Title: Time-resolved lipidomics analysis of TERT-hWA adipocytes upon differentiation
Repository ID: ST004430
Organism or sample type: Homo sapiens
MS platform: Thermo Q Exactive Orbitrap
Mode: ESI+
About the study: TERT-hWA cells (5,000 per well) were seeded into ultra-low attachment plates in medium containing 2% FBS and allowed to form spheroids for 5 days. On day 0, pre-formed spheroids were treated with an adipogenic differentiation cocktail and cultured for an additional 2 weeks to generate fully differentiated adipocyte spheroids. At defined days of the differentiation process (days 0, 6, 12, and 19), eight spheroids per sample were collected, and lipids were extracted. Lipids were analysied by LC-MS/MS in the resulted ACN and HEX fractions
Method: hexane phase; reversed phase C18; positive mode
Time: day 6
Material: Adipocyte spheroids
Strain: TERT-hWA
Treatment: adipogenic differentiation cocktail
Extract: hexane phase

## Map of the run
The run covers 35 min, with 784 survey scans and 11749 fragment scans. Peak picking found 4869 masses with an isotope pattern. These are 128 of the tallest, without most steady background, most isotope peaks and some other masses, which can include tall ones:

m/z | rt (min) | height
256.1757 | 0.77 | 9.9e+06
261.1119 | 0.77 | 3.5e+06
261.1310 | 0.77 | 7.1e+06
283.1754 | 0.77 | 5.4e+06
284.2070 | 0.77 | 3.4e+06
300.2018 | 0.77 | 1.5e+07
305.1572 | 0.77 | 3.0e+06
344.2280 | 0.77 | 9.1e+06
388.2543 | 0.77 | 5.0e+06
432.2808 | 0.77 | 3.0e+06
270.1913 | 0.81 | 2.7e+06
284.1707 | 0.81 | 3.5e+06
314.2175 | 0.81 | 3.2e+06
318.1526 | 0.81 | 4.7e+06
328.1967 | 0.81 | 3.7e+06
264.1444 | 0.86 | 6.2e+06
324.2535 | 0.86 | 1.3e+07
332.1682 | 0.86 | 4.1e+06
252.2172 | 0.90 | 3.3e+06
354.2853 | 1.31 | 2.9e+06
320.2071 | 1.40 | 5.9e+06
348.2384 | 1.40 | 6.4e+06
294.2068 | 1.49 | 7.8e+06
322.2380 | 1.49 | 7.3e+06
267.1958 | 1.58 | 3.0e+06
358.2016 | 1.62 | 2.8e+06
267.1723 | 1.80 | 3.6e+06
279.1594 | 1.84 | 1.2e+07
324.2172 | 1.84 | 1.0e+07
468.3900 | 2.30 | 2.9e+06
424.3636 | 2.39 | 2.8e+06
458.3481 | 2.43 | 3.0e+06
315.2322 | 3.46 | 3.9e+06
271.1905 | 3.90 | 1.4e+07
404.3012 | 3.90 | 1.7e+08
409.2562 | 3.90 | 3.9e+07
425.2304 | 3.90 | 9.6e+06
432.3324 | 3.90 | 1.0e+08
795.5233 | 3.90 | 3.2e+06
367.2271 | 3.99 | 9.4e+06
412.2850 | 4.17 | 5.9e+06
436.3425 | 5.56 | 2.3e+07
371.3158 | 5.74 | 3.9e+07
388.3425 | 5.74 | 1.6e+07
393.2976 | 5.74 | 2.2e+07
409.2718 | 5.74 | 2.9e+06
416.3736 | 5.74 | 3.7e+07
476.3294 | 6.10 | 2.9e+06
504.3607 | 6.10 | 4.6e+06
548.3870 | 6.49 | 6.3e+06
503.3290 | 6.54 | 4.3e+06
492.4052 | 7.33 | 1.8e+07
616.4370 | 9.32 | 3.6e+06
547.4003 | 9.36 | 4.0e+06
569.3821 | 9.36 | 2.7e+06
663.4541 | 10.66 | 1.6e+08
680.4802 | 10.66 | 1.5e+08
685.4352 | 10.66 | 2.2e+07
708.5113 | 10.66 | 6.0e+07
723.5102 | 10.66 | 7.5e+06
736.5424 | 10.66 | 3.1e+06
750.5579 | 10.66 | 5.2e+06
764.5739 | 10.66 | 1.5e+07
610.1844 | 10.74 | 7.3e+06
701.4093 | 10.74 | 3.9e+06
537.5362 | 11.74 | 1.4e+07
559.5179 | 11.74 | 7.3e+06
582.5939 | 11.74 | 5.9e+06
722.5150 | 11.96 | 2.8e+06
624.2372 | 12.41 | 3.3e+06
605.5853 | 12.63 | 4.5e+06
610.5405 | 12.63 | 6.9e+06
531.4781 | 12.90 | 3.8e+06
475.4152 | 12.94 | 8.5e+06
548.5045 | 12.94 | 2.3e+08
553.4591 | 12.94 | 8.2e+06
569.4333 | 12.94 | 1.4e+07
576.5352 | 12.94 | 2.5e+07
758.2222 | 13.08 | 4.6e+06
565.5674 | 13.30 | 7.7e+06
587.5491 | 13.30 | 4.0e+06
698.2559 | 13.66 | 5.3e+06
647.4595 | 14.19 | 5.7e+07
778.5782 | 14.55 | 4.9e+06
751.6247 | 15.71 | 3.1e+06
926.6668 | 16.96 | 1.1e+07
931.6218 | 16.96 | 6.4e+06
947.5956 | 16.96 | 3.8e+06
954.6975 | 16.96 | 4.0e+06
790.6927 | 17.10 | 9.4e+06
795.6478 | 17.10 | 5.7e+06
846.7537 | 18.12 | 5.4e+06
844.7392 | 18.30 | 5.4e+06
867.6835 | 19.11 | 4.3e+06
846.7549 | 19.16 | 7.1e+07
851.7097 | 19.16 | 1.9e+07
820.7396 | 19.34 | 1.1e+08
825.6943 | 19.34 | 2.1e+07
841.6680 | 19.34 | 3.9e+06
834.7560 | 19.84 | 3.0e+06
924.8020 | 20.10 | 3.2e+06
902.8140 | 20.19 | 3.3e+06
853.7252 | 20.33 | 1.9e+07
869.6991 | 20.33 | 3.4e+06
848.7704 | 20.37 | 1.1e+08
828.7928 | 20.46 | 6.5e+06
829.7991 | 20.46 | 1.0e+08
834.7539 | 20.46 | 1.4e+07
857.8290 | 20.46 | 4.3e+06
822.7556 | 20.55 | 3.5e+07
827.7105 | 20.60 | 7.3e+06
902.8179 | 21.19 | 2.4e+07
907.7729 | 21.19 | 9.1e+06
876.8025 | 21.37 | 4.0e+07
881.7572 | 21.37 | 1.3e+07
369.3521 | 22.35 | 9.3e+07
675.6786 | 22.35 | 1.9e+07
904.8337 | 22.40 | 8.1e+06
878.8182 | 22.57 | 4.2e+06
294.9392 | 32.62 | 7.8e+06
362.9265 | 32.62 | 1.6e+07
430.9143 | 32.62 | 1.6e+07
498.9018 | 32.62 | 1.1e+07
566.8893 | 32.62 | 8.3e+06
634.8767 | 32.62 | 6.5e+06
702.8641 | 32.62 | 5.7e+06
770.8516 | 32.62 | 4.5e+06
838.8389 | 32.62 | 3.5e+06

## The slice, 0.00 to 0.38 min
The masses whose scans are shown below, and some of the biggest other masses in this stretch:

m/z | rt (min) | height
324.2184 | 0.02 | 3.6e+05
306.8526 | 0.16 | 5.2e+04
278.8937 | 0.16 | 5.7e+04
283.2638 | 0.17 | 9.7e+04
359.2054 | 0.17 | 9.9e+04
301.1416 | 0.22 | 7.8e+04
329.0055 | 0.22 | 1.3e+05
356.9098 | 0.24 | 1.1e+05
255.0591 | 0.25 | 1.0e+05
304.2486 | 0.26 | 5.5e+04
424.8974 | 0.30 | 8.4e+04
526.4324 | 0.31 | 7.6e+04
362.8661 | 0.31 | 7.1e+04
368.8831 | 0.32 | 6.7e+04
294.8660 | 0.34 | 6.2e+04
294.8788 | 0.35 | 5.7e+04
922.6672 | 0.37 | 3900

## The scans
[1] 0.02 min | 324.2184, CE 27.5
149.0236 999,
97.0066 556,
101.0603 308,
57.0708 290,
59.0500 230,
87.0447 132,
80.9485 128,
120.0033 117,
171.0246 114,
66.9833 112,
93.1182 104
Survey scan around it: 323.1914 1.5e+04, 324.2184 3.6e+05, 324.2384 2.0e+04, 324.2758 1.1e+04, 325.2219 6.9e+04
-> C18H30NO4+; most likely C18H26O4 as [M+NH4]+. No structure assigned. Confidence 0.71. Class: Benzene and substituted derivatives.
Ranked candidates for C18H26O4 [M+NH4]+: 2-O-heptyl 1-O-propyl benzene-1,2-dicarboxylate, CCCCCCCOC(=O)c1ccccc1C(=O)OCCC, p=0.16 | CCCOC(=O)c1ccccc1C(=O)OC(C(C)C)C(C)C, p=0.06 | 4-O-heptyl 1-O-propyl benzene-1,4-dicarboxylate, CCCCCCCOC(=O)c1ccc(C(=O)OCCC)cc1, p=0.05 | 3-O-heptyl 1-O-propyl benzene-1,3-dicarboxylate, CCCCCCCOC(=O)c1cccc(C(=O)OCCC)c1, p=0.03 | something else, p=0.70
Annotated peaks: 57.0708 = C4H9+ | 59.0500 = C3H7O+ | 87.0447 = C4H7O2+ | 101.0603 = C5H9O2+ | 149.0236 = C8H5O3+

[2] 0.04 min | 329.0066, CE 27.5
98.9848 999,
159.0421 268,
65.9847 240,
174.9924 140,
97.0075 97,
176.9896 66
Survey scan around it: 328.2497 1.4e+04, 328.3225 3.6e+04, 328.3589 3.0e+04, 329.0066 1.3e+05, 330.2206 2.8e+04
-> Ion formula probably C9H19Cl3O4P+. The selected precursor is its M+2 isotope peak.

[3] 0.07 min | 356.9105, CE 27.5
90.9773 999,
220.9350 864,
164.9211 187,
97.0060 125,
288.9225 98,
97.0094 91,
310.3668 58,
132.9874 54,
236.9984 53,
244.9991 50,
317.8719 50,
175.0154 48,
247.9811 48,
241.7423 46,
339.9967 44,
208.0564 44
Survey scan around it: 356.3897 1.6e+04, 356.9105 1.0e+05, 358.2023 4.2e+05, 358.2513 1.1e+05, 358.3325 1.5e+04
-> Likely inorganic or metal-containing ion. A better scan would help confirm this. Confidence 0.78.

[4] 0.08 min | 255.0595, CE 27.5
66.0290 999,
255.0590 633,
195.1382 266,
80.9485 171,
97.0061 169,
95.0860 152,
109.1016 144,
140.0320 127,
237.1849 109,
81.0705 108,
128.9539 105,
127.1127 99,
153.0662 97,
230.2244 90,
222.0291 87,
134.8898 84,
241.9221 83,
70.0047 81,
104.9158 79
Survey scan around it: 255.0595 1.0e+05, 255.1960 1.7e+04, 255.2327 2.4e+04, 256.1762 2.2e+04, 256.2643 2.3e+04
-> By mass alone: 153.0662 C7H9N2O2+.

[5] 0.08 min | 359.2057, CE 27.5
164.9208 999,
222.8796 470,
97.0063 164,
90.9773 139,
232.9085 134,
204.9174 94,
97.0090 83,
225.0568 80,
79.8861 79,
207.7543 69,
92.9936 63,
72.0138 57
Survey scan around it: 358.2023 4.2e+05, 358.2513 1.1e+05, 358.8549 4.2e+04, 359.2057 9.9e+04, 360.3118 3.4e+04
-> Ion formula probably C21H28NO4+. The selected precursor is its M+1 isotope peak.

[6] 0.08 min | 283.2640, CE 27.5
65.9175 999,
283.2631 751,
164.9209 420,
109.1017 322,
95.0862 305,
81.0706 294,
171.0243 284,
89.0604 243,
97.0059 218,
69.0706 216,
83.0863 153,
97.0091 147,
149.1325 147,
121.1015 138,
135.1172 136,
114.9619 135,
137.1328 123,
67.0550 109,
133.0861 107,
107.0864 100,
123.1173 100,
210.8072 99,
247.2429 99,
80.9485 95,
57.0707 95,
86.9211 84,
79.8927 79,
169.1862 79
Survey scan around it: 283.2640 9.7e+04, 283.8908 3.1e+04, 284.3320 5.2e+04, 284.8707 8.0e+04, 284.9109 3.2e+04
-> C18H35O2+; most likely C18H34O2 as [M+H]+. No structure assigned.

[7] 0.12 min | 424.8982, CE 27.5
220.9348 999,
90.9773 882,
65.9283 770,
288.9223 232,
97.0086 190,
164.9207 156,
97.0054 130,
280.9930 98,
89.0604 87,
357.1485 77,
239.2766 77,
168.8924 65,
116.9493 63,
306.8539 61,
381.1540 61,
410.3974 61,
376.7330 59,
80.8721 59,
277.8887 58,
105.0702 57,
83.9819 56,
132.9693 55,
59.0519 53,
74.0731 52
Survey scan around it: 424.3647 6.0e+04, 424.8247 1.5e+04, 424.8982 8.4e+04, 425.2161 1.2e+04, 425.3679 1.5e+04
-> Likely inorganic or metal-containing ion. Confidence 0.80.

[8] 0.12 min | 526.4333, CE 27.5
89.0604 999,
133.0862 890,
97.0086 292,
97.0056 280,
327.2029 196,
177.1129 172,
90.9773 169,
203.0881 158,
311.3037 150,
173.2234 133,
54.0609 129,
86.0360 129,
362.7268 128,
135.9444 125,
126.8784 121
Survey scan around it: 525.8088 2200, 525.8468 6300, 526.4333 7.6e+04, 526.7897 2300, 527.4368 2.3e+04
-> C27H60NO8+; most likely C27H56O8 as [M+NH4]+. No structure assigned. Confidence 0.86. Class: Organooxygen compounds. A better scan would help confirm this.
Ranked candidates for C27H56O8 [M+NH4]+: CCCCCCCCCCCCCOCCOCCOCCOCCOCCOCCOCCO, p=0.22 | CC(C)CCCCCCCCCCOCCOCCOCCOCCOCCOCCOCCO, p=0.06 | CCCCCCCCCCCC(C)OCCOCCOCCOCCOCCOCCOCCO (in silico), p=0.03 | something else, p=0.69
Annotated peaks: 327.2029 = C14H31O8+

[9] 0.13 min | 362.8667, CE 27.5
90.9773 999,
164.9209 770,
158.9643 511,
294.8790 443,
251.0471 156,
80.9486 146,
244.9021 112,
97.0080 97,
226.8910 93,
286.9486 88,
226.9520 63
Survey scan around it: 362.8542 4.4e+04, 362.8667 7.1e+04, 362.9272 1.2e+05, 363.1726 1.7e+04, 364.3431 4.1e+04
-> Likely inorganic or metal-containing ion. Confidence 0.80. The spectrum may be mixed.

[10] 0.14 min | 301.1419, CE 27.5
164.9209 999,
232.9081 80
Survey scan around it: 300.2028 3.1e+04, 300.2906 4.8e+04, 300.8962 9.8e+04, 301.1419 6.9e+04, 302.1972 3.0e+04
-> Composition C16H22NaO4+; not identified further. Another ion of the same compound would help confirm this. Some main peaks are unassigned, so the spectrum may be mixed. The spectrum may be mixed.

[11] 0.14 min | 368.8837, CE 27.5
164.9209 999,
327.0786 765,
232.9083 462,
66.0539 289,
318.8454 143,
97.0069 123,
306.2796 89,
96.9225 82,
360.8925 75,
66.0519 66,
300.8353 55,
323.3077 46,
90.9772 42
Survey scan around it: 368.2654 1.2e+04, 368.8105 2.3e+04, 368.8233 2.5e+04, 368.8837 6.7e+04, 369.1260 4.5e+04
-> Likely inorganic or metal-containing ion. Confidence 0.80. The spectrum may be mixed.

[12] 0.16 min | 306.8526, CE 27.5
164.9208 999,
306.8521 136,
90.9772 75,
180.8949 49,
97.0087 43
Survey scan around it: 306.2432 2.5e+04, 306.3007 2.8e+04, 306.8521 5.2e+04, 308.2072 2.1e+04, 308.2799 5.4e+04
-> Likely inorganic or metal-containing ion. Confidence 0.80.

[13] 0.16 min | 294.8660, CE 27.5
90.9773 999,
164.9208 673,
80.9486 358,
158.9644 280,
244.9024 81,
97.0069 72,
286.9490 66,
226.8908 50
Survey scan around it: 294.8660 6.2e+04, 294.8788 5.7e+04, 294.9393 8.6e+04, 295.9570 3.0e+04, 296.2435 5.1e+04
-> Likely inorganic or metal-containing ion. Confidence 0.80. The spectrum may be mixed.

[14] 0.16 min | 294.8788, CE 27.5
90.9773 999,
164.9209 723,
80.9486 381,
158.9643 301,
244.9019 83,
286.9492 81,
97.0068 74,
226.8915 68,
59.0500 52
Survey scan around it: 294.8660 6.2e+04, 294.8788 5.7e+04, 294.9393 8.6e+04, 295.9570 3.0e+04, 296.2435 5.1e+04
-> Likely inorganic or metal-containing ion. Confidence 0.80. The spectrum may be mixed.

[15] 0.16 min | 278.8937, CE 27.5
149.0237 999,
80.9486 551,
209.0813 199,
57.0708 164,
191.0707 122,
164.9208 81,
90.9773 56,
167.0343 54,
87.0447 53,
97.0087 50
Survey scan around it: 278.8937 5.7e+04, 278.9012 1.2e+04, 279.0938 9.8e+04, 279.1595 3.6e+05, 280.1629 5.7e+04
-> No annotation. The spectrum may be mixed.

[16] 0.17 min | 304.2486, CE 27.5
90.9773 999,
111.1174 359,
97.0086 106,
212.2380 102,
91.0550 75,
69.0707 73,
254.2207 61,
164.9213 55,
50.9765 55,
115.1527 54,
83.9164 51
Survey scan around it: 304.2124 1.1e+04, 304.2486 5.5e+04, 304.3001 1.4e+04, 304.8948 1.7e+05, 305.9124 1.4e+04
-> Ion formula probably C16H34NO4+. This spectrum alone may not be enough to confirm it. Some main peaks are unassigned, so the spectrum may be mixed. The spectrum may be mixed.

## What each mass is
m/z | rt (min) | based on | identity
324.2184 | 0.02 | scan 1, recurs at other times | probably C18H26O4 [M+NH4]+ (perhaps background, or a peak's tail)
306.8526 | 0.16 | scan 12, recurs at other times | probably an inorganic or metal-containing ion (perhaps background, or a peak's tail)
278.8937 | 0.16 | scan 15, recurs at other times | unlabelled (perhaps background, or a peak's tail)
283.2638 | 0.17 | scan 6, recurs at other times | probably C18H34O2 [M+H]+ (perhaps background, or a peak's tail)
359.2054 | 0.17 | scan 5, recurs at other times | perhaps an isotope peak of C21H28NO4+ (perhaps background, or a peak's tail)
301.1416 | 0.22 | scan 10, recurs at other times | probably C16H22NaO4+ (the spectrum may be mixed) (perhaps background, or a peak's tail)
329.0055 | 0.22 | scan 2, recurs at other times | perhaps an isotope peak of C9H19Cl3O4P+ (perhaps background, or a peak's tail)
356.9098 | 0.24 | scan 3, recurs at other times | probably an inorganic or metal-containing ion (perhaps background, or a peak's tail)
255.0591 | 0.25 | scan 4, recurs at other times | unlabelled (perhaps background, or a peak's tail)
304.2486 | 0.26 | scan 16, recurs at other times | tentatively C16H34NO4+ (the spectrum may be mixed) (perhaps background, or a peak's tail)
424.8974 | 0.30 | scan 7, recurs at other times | probably an inorganic or metal-containing ion (perhaps background, or a peak's tail)
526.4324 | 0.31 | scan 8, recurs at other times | probably C27H56O8 [M+NH4]+ (perhaps background, or a peak's tail)
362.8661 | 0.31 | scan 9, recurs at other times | probably an inorganic or metal-containing ion (perhaps background, or a peak's tail)
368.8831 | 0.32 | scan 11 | probably an inorganic or metal-containing ion
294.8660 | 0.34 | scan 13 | probably an inorganic or metal-containing ion
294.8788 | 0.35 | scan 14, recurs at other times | probably an inorganic or metal-containing ion (perhaps background, or a peak's tail)
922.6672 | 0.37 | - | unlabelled